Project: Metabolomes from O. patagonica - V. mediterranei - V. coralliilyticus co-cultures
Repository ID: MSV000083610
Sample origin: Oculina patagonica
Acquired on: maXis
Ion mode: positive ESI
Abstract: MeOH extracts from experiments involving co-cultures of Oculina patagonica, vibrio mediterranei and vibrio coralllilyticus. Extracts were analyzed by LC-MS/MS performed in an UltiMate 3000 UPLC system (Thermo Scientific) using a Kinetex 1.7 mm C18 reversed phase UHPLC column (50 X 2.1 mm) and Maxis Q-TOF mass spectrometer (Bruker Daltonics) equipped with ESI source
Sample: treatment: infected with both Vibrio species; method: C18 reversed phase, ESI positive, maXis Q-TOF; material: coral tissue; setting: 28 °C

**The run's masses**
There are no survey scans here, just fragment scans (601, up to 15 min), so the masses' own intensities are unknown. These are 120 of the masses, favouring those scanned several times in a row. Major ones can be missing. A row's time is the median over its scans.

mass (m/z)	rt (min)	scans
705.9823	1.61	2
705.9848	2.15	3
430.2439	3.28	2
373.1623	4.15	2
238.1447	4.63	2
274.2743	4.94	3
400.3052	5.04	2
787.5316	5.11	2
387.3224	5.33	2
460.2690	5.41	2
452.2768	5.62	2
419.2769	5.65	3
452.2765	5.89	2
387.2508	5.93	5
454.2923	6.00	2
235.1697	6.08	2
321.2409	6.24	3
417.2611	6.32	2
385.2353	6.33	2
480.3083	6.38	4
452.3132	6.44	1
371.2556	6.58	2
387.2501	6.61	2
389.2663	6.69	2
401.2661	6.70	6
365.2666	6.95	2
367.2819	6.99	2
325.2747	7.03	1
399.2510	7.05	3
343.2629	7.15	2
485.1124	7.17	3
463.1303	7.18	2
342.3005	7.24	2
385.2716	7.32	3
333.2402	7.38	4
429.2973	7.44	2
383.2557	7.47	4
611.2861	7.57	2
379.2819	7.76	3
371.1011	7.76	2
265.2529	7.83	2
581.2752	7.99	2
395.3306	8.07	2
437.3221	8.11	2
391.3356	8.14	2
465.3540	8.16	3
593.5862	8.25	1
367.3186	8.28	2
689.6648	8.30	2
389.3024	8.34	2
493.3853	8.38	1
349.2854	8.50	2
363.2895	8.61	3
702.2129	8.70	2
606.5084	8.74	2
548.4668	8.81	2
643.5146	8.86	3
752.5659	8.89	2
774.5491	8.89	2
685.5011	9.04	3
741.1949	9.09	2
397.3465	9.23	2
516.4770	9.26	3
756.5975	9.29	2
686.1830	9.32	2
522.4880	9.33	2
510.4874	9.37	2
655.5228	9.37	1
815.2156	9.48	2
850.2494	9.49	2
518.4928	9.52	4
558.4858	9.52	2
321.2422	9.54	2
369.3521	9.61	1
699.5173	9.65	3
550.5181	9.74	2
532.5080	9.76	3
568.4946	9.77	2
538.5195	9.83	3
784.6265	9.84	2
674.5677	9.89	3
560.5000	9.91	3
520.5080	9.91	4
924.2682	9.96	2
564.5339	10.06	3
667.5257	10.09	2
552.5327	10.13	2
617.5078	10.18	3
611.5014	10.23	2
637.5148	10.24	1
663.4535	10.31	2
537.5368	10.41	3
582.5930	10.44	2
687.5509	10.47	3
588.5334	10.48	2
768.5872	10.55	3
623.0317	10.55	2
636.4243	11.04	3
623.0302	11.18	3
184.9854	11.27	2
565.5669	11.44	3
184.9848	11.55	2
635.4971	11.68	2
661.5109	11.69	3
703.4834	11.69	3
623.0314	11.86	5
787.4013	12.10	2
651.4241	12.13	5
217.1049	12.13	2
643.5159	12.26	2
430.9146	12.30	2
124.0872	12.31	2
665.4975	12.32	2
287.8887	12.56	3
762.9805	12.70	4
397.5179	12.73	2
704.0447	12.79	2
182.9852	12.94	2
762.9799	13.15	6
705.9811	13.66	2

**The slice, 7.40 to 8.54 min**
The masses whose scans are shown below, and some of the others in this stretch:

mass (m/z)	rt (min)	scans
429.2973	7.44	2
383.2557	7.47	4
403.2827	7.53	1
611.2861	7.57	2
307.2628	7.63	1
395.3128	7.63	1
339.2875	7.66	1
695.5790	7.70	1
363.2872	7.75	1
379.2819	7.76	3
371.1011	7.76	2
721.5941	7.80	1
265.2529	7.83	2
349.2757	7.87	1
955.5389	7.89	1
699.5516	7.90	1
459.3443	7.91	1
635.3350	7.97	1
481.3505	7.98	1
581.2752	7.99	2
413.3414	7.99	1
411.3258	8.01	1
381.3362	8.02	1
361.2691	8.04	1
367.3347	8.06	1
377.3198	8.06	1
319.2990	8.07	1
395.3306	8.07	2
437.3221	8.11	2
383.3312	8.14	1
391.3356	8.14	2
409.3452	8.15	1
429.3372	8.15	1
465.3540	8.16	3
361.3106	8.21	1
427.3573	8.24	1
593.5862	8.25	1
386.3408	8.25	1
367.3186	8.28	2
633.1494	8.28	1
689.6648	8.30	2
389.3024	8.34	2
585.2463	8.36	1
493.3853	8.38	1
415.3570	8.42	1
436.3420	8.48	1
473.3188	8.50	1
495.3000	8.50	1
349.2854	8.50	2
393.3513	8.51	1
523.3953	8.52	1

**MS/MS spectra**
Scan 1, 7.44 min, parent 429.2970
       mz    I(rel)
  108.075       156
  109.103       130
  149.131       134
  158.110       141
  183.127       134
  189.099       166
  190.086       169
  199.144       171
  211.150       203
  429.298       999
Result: Tentative composition C25H42NaO4+. This ion alone may not settle the call.

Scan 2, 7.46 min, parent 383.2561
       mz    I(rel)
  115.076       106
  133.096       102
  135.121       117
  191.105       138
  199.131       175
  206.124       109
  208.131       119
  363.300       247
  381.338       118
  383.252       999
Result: Low-mass fragments fit 133.096 C5H13N2O2+. No formula scored well. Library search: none.

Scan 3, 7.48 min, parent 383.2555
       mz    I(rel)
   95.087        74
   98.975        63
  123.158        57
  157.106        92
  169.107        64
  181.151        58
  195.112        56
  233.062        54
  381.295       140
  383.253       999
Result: Ion formula C23H36NaO3+; adduct and structure open. This ion alone may not settle the call.

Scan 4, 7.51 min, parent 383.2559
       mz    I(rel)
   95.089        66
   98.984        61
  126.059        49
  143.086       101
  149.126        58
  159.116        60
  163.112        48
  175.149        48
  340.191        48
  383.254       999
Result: Ion formula C23H36NaO3+; adduct and structure open. This ion alone may not settle the call.

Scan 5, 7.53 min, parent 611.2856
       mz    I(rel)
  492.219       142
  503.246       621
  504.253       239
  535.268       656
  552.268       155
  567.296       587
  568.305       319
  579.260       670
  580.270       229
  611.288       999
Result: Tentative composition C35H39N4O6+. Likely class: Tetrapyrroles and derivatives.
Candidates for C35H38N4O6 [M+H]+, with the chance of each: CCC1c2cc3[nH]c4c(c3C)C(=O)C(C(=O)OC)c4c3nc(cc4[nH]c(cc(n2)C1C)c(C(C)=O)c4C)C(C)C3CCC(=O)O 0.10 | CCc1c2[nH]c(c1C)C=C1NC(=C3c4[nH]c(c(C)c4C(=O)C3C(=O)OC)C=c3[nH]c(c(C=O)c3CC)=C2)C(CCC(=O)O)C1C 0.04 | C=Cc1c(C)c2cc3nc(c(CC(=O)OC)c4nc(cc5[nH]c(cc1[nH]2)c(C)c5CC)C(C)=C4C(=O)O)C(CCC(=O)O)C3C 0.03 | none of these 0.83
Peak formulas, by exact mass: 611.288 = C35H39N4O6+ (precursor) | 579.260 = C34H35N4O5+ loss of CH4O | 567.296 = C34H39N4O4+ loss of CO2 | 535.268 = C33H35N4O3+ loss of C2H4O3 | 492.219 = C32H30NO4+

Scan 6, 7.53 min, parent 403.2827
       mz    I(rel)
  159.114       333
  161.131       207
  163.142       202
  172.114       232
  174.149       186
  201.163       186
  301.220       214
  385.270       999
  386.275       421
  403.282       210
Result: Tentative composition C23H40NaO4+. A better scan would help confirm this. Some main peaks are unassigned, so the spectrum may be mixed.

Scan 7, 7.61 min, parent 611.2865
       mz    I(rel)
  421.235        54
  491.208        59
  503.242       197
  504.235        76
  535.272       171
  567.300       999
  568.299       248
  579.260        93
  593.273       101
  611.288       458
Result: Likely formula C35H38N4O6 ([M+H]+, ion C35H39N4O6+).
Candidates for C35H38N4O6 [M+H]+, with the chance of each: CCC1c2cc3[nH]c4c(c3C)C(=O)C(C(=O)O)c4c3nc(cc4[nH]c(cc(n2)C1C)c(C(C)=O)c4C)C(C)C3CCC(=O)OC 0.23 | none of these 0.77
Peak formulas, by exact mass: 611.288 = C35H39N4O6+ (precursor) | 593.273 = C35H37N4O5+ loss of H2O | 579.260 = C34H35N4O5+ loss of CH4O | 567.300 = C34H39N4O4+ loss of CO2 | 535.272 = C33H35N4O3+ loss of C2H4O3 | 504.235 = C30H34NO6+ | 491.208 = C30H27N4O3+

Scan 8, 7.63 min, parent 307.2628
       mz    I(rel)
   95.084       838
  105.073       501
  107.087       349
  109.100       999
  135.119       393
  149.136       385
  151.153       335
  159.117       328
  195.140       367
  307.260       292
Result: Ion formula C20H35O2+; adduct and structure open. A better scan would help confirm this. Some main peaks are unassigned, so the spectrum may be mixed.

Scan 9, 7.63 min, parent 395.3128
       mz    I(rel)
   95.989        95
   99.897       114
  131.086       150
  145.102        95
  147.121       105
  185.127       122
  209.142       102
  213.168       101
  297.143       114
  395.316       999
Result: Low-mass fragments fit 145.102 C11H13+, 131.086 C10H11+. No formula scored well. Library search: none.

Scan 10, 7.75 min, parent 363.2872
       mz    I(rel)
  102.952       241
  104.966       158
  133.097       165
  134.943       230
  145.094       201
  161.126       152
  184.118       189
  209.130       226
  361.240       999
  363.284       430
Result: Tentative composition C23H39O3+. A better scan would help confirm this. Some main peaks are unassigned, so the spectrum may be mixed.

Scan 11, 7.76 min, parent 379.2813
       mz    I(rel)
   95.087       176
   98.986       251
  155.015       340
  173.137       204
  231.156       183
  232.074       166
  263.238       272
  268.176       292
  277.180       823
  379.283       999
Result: Low-mass fragments fit 95.087 C7H11+. No formula scored well. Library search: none.

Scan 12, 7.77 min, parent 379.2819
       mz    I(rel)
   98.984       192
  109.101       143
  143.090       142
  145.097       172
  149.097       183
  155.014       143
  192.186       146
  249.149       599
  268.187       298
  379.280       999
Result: Low-mass fragments fit 109.101 C8H13+. No formula scored well. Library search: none.

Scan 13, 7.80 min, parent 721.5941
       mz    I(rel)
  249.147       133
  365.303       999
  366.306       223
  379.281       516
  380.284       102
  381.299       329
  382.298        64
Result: Tentative formulas, best first: C39H81N2O9+, score 0.15. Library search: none.

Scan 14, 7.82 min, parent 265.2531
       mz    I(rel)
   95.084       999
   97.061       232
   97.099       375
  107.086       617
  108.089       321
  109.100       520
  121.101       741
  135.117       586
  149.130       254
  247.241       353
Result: Ion formula C18H33O+; adduct and structure open. A better scan would help confirm this.

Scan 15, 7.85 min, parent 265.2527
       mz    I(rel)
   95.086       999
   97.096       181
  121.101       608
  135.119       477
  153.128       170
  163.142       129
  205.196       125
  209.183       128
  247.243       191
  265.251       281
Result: Likely formula C18H32O ([M+H]+, ion C18H33O+).
Peak formulas, by exact mass: 265.251 = C18H33O+ (precursor) | 247.243 = C18H31+ loss of H2O | 205.196 = C15H25+ loss of C3H8O | 153.128 = C10H17O+ | 121.101 = C9H13+ | 95.086 = C7H11+

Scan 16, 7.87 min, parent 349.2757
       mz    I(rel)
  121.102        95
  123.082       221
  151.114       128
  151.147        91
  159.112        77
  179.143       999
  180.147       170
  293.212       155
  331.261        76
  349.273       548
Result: Ion formula C22H37O3+; adduct and structure open. A better scan would help confirm this.
Candidates for C22H36O3 [M+H]+, with the chance of each: 12,15-Epoxy-13,14-dimethyleicosa-10,12,14-trienoic acid, CCCCCc1oc(C=CCCCCCCCCC(=O)O)c(C)c1C 0.12 | CCCC=Cc1oc(CCCCCCCCCCC(=O)O)c(C)c1C 0.08 | 13-(5-pentylfuran-2-yl)tridec-8-enoic acid, CCCCCc1ccc(CCCCC=CCCCCCCC(=O)O)o1 0.03 | none of these 0.77
Peak formulas, by exact mass: 349.273 = C22H37O3+ (precursor) | 331.261 = C22H35O2+ loss of H2O | 293.212 = C18H29O3+ loss of C4H8 | 179.143 = C12H19O+ | 151.147 = C11H19+ | 123.082 = C8H11O+ | 121.102 = C9H13+

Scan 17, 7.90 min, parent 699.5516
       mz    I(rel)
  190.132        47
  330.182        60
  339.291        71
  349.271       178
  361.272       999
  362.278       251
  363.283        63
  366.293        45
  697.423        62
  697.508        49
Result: Ion formula C42H76NaO6+; adduct and structure open. A better scan would help confirm this.
Peak formulas, by exact mass: 349.271 = C20H38NaO3+ | 339.291 = C21H39O3+

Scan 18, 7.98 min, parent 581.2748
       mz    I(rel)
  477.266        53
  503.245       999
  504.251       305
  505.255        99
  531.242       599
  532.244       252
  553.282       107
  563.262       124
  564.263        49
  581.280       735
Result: Precursor loses H2O to 563.262, CO to 553.282. No formula scored well. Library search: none.

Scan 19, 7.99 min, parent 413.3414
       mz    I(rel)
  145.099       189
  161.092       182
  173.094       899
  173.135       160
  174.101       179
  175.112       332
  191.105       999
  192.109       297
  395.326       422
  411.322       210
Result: Ion formula C28H45O2+; adduct and structure open.

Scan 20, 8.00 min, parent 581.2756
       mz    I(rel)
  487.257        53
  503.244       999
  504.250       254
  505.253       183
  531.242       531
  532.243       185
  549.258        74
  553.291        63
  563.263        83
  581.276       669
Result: No formula scored well. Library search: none.

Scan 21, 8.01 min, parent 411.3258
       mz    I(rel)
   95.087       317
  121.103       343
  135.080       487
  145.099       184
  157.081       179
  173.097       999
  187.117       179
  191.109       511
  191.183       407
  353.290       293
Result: Tentative composition C28H43O2+. Some main peaks are unassigned, so the spectrum may be mixed.

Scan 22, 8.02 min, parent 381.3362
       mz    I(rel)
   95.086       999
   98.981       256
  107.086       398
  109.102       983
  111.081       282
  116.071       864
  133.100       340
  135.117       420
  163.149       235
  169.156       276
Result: Tentative composition C24H45O3+. Some main peaks are unassigned, so the spectrum may be mixed.

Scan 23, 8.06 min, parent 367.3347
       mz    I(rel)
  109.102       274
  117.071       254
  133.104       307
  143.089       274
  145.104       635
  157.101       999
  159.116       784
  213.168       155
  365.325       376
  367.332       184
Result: Tentative composition C27H43+. Likely class: Steroids and steroid derivatives.
Peak formulas, by exact mass: 159.116 = C12H15+ | 157.101 = C12H13+ | 117.071 = C9H9+ | 109.102 = C8H13+

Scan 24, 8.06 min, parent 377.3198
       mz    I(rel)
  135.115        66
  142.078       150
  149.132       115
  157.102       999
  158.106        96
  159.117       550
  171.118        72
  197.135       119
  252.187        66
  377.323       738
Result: Tentative composition C28H41+.
Peak formulas, by exact mass: 377.323 = C28H41+ (precursor) | 171.118 = C13H15+ | 159.117 = C12H15+ | 157.102 = C12H13+ | 149.132 = C11H17+

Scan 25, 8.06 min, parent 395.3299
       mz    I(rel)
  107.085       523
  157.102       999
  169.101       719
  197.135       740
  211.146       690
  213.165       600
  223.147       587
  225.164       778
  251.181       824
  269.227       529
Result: Tentative composition C28H43O+.

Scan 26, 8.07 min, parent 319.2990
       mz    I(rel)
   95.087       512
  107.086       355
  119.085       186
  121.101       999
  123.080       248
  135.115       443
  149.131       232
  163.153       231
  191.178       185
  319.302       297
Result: Tentative composition C22H39O+.
Candidates for C22H38O [M+H]+, with the chance of each: CCC12CCC(C)CC1CCC1C3CCC(OC)C3(C)CCC12 0.08 | COC1CCC2C3CCC4CC(C)C(C)CC4(C)C3CCC12C 0.05 | CC1CCC2(C)C(CCC3C2CCC2(C)C(C(C)O)CCC32)C1 0.05 | none of these 0.82
Peak formulas, by exact mass: 319.302 = C22H39O+ (precursor) | 191.178 = C14H23+ | 123.080 = C8H11O+ | 121.101 = C9H13+ | 119.085 = C9H11+ | 107.086 = C8H11+ | 95.087 = C7H11+

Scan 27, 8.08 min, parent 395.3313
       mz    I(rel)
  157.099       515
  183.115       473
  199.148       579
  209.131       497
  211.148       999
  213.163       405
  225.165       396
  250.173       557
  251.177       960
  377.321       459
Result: Ion formula C28H43O+; adduct and structure open.

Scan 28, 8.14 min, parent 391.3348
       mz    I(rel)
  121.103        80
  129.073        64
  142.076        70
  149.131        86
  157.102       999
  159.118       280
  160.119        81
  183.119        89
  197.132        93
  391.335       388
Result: Tentative composition C29H43+. This ion alone may not settle the call.
Peak formulas, by exact mass: 391.335 = C29H43+ (precursor) | 197.132 = C15H17+ | 183.119 = C14H15+ | 157.102 = C12H13+ | 149.131 = C11H17+

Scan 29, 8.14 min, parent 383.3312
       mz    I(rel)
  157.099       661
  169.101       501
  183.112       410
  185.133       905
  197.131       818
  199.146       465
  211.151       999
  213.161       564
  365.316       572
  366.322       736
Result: Ion formula C27H43O+; adduct and structure open. Some main peaks are unassigned, so the spectrum may be mixed.

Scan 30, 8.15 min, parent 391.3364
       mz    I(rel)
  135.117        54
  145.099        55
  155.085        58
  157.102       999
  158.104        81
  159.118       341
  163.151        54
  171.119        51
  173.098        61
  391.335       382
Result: Tentative composition C29H43+. This ion alone may not settle the call.
Peak formulas, by exact mass: 391.335 = C29H43+ (precursor) | 159.118 = C12H15+ | 157.102 = C12H13+ | 155.085 = C12H11+ | 135.117 = C10H15+

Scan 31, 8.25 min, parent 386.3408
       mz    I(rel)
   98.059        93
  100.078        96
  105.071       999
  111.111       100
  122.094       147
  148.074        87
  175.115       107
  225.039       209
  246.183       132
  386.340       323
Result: Likely formula C26H43NO ([M+H]+, ion C26H44NO+). Likely class: Fatty Acyls.
Peak formulas, by exact mass: 386.340 = C26H44NO+ (precursor) | 246.183 = C16H24NO+ | 105.071 = C8H9+ | 98.059 = C5H8NO+

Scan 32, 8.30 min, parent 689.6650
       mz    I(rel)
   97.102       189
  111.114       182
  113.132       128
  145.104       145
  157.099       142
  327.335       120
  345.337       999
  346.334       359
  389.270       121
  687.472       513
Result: The ion at 345.337 would be the monomer if this is a proton-bound dimer. Low-mass fragments fit 113.132 C8H17+, 97.102 C7H13+. No formula scored well. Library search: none.

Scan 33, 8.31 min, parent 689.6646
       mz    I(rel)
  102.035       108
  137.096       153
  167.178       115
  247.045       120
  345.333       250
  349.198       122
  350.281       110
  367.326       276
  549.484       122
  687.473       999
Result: Low-mass fragments fit 167.178 C12H23+, 102.035 C7H4N+. No formula scored well. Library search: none.

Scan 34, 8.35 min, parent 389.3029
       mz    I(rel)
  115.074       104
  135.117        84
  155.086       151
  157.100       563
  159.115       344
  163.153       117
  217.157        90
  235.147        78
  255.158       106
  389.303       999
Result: Low-mass fragments fit 155.086 C12H11+, 135.117 C10H15+. No formula scored well. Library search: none.

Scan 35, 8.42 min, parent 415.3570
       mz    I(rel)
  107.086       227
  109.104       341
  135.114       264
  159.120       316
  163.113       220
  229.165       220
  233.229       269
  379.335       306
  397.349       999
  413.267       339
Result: Precursor loses H2O to 397.349, 2 H2O to 379.335. Low-mass fragments fit 163.113 C11H15O+, 107.086 C8H11+. No formula scored well. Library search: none.

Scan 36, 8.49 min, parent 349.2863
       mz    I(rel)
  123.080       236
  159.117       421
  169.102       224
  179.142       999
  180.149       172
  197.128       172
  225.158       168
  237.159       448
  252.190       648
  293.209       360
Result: Low-mass fragments fit 159.117 C12H15+. No formula scored well. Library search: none.

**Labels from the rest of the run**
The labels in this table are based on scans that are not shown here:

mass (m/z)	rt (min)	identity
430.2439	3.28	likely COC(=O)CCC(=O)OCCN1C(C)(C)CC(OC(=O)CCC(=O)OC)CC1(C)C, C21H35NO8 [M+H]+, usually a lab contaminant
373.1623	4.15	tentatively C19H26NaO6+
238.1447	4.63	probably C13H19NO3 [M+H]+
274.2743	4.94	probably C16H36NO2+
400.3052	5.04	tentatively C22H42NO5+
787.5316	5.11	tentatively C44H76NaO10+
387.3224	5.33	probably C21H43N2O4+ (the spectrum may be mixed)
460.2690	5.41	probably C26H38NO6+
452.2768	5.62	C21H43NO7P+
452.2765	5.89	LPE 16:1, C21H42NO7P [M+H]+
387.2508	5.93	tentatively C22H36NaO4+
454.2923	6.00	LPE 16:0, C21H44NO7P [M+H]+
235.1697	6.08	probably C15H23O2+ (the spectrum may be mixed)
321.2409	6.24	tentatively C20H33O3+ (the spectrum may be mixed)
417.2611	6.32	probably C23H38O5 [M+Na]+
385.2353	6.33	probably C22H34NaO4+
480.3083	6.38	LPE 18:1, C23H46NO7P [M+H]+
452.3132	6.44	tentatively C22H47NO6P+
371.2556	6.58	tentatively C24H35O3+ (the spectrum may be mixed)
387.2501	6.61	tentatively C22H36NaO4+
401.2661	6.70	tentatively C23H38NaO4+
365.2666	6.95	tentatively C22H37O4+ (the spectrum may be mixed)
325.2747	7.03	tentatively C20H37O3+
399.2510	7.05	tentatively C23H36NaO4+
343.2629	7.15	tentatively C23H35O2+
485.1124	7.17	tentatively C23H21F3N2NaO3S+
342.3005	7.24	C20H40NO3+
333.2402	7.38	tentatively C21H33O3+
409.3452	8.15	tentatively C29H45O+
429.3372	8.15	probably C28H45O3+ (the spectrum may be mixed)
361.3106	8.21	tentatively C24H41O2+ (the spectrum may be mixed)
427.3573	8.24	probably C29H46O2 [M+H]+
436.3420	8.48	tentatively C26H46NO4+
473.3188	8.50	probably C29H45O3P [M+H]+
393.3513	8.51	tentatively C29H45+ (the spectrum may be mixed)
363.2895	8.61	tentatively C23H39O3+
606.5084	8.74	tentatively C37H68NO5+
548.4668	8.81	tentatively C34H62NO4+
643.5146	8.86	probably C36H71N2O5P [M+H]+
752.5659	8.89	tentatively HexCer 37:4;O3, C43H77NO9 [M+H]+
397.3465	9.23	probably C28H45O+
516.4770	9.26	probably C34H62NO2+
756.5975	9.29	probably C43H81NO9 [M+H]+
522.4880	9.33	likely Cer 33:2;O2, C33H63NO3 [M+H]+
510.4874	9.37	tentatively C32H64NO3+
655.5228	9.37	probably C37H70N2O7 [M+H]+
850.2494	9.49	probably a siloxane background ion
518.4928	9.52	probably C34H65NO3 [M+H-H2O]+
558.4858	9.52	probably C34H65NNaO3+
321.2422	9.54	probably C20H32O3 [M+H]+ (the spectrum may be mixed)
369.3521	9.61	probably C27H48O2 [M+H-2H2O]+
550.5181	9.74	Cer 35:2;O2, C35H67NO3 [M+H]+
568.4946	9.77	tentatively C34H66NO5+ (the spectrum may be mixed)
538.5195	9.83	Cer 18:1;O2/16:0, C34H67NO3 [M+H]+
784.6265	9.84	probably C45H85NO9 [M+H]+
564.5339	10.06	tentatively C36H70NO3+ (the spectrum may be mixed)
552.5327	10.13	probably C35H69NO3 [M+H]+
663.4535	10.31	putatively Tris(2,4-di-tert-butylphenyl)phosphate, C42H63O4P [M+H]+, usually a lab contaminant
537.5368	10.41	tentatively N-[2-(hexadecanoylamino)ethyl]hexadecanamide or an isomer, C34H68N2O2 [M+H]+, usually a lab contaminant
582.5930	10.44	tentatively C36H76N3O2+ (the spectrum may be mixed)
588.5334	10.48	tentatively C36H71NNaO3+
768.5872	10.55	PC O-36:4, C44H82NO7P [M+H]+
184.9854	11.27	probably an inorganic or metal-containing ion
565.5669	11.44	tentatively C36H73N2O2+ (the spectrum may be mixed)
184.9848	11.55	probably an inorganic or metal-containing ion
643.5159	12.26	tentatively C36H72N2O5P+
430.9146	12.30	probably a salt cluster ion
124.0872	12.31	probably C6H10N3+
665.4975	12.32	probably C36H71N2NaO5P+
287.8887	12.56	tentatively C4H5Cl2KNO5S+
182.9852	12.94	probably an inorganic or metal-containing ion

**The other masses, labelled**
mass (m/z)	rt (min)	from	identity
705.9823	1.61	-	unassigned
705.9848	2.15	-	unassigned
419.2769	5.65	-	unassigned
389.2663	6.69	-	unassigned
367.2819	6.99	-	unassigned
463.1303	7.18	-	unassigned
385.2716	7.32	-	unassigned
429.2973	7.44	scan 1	tentatively C25H42NaO4+
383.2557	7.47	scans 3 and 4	probably C23H36NaO3+
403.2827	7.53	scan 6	tentatively C23H40NaO4+ (the spectrum may be mixed)
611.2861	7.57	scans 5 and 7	probably C35H38N4O6 [M+H]+
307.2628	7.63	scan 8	probably C20H35O2+ (the spectrum may be mixed)
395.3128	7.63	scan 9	unassigned
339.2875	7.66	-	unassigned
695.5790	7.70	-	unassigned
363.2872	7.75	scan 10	tentatively C23H39O3+ (the spectrum may be mixed)
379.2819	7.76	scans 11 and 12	unassigned
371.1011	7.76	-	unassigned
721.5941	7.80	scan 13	unassigned
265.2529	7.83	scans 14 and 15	probably C18H32O [M+H]+
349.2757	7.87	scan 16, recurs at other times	probably C22H37O3+ (perhaps background, or a peak's tail)
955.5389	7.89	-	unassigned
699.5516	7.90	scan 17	probably C42H76NaO6+
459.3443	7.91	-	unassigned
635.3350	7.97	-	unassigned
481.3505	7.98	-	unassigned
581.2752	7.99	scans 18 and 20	unassigned
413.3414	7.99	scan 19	probably C28H45O2+
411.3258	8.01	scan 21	tentatively C28H43O2+ (the spectrum may be mixed)
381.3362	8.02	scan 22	tentatively C24H45O3+ (the spectrum may be mixed)
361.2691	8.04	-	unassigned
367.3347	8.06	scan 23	tentatively C27H43+
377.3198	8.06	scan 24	tentatively C28H41+
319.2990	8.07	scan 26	tentatively C22H39O+
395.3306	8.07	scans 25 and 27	tentatively C28H43O+
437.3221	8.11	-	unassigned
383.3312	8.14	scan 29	probably C27H43O+ (the spectrum may be mixed)
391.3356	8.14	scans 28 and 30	tentatively C29H43+
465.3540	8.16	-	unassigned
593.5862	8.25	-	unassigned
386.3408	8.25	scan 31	probably C26H43NO [M+H]+
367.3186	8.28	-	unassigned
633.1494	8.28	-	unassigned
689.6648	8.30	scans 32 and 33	unassigned
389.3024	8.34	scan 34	unassigned
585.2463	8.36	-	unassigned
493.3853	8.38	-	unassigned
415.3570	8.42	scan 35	unassigned
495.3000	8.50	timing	probably [M+Na]+ of the molecule that gives 473.3188 (C29H45O3P)
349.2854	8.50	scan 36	unassigned
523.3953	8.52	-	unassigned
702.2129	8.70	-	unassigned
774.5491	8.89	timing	probably [M+Na]+ of the molecule that gives 752.5659 (tentatively HexCer 37:4;O3)
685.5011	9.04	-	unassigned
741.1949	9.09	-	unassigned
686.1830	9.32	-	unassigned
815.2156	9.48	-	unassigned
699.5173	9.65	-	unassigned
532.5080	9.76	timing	probably [M+H-H2O]+ of the molecule that gives 550.5181 (Cer 35:2;O2)
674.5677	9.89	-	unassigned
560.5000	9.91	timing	probably [M+Na]+ of the molecule that gives 538.5195 (Cer 18:1;O2/16:0)
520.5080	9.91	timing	probably [M+H-H2O]+ of the molecule that gives 538.5195 (Cer 18:1;O2/16:0)
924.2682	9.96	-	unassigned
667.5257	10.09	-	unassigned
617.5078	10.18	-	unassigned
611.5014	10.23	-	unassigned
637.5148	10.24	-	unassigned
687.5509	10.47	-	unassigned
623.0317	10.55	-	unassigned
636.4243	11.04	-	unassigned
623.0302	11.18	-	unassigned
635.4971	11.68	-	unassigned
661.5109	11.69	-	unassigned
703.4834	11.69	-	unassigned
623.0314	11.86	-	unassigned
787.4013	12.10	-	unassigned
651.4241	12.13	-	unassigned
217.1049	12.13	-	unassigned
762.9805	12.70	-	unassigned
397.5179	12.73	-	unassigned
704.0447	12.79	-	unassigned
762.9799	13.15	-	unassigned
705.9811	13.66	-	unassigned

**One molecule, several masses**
- At 8.50 min, 2 masses probably come from one molecule, C29H45O3P: 473.3188 [M+H]+ and 495.3000 [M+Na]+.
- At 8.89 min, 2 masses probably come from one molecule, tentatively HexCer 37:4;O3 (C43H77NO9): 752.5659 [M+H]+ and 774.5491 [M+Na]+.
- At 9.74 min, 2 masses probably come from one molecule, Cer 35:2;O2 (C35H67NO3): 550.5181 [M+H]+ and 532.5080 [M+H-H2O]+.
- At 9.83 min, 3 masses probably come from one molecule, Cer 18:1;O2/16:0 (C34H67NO3): 538.5195 [M+H]+, 560.5000 [M+Na]+ and 520.5080 [M+H-H2O]+.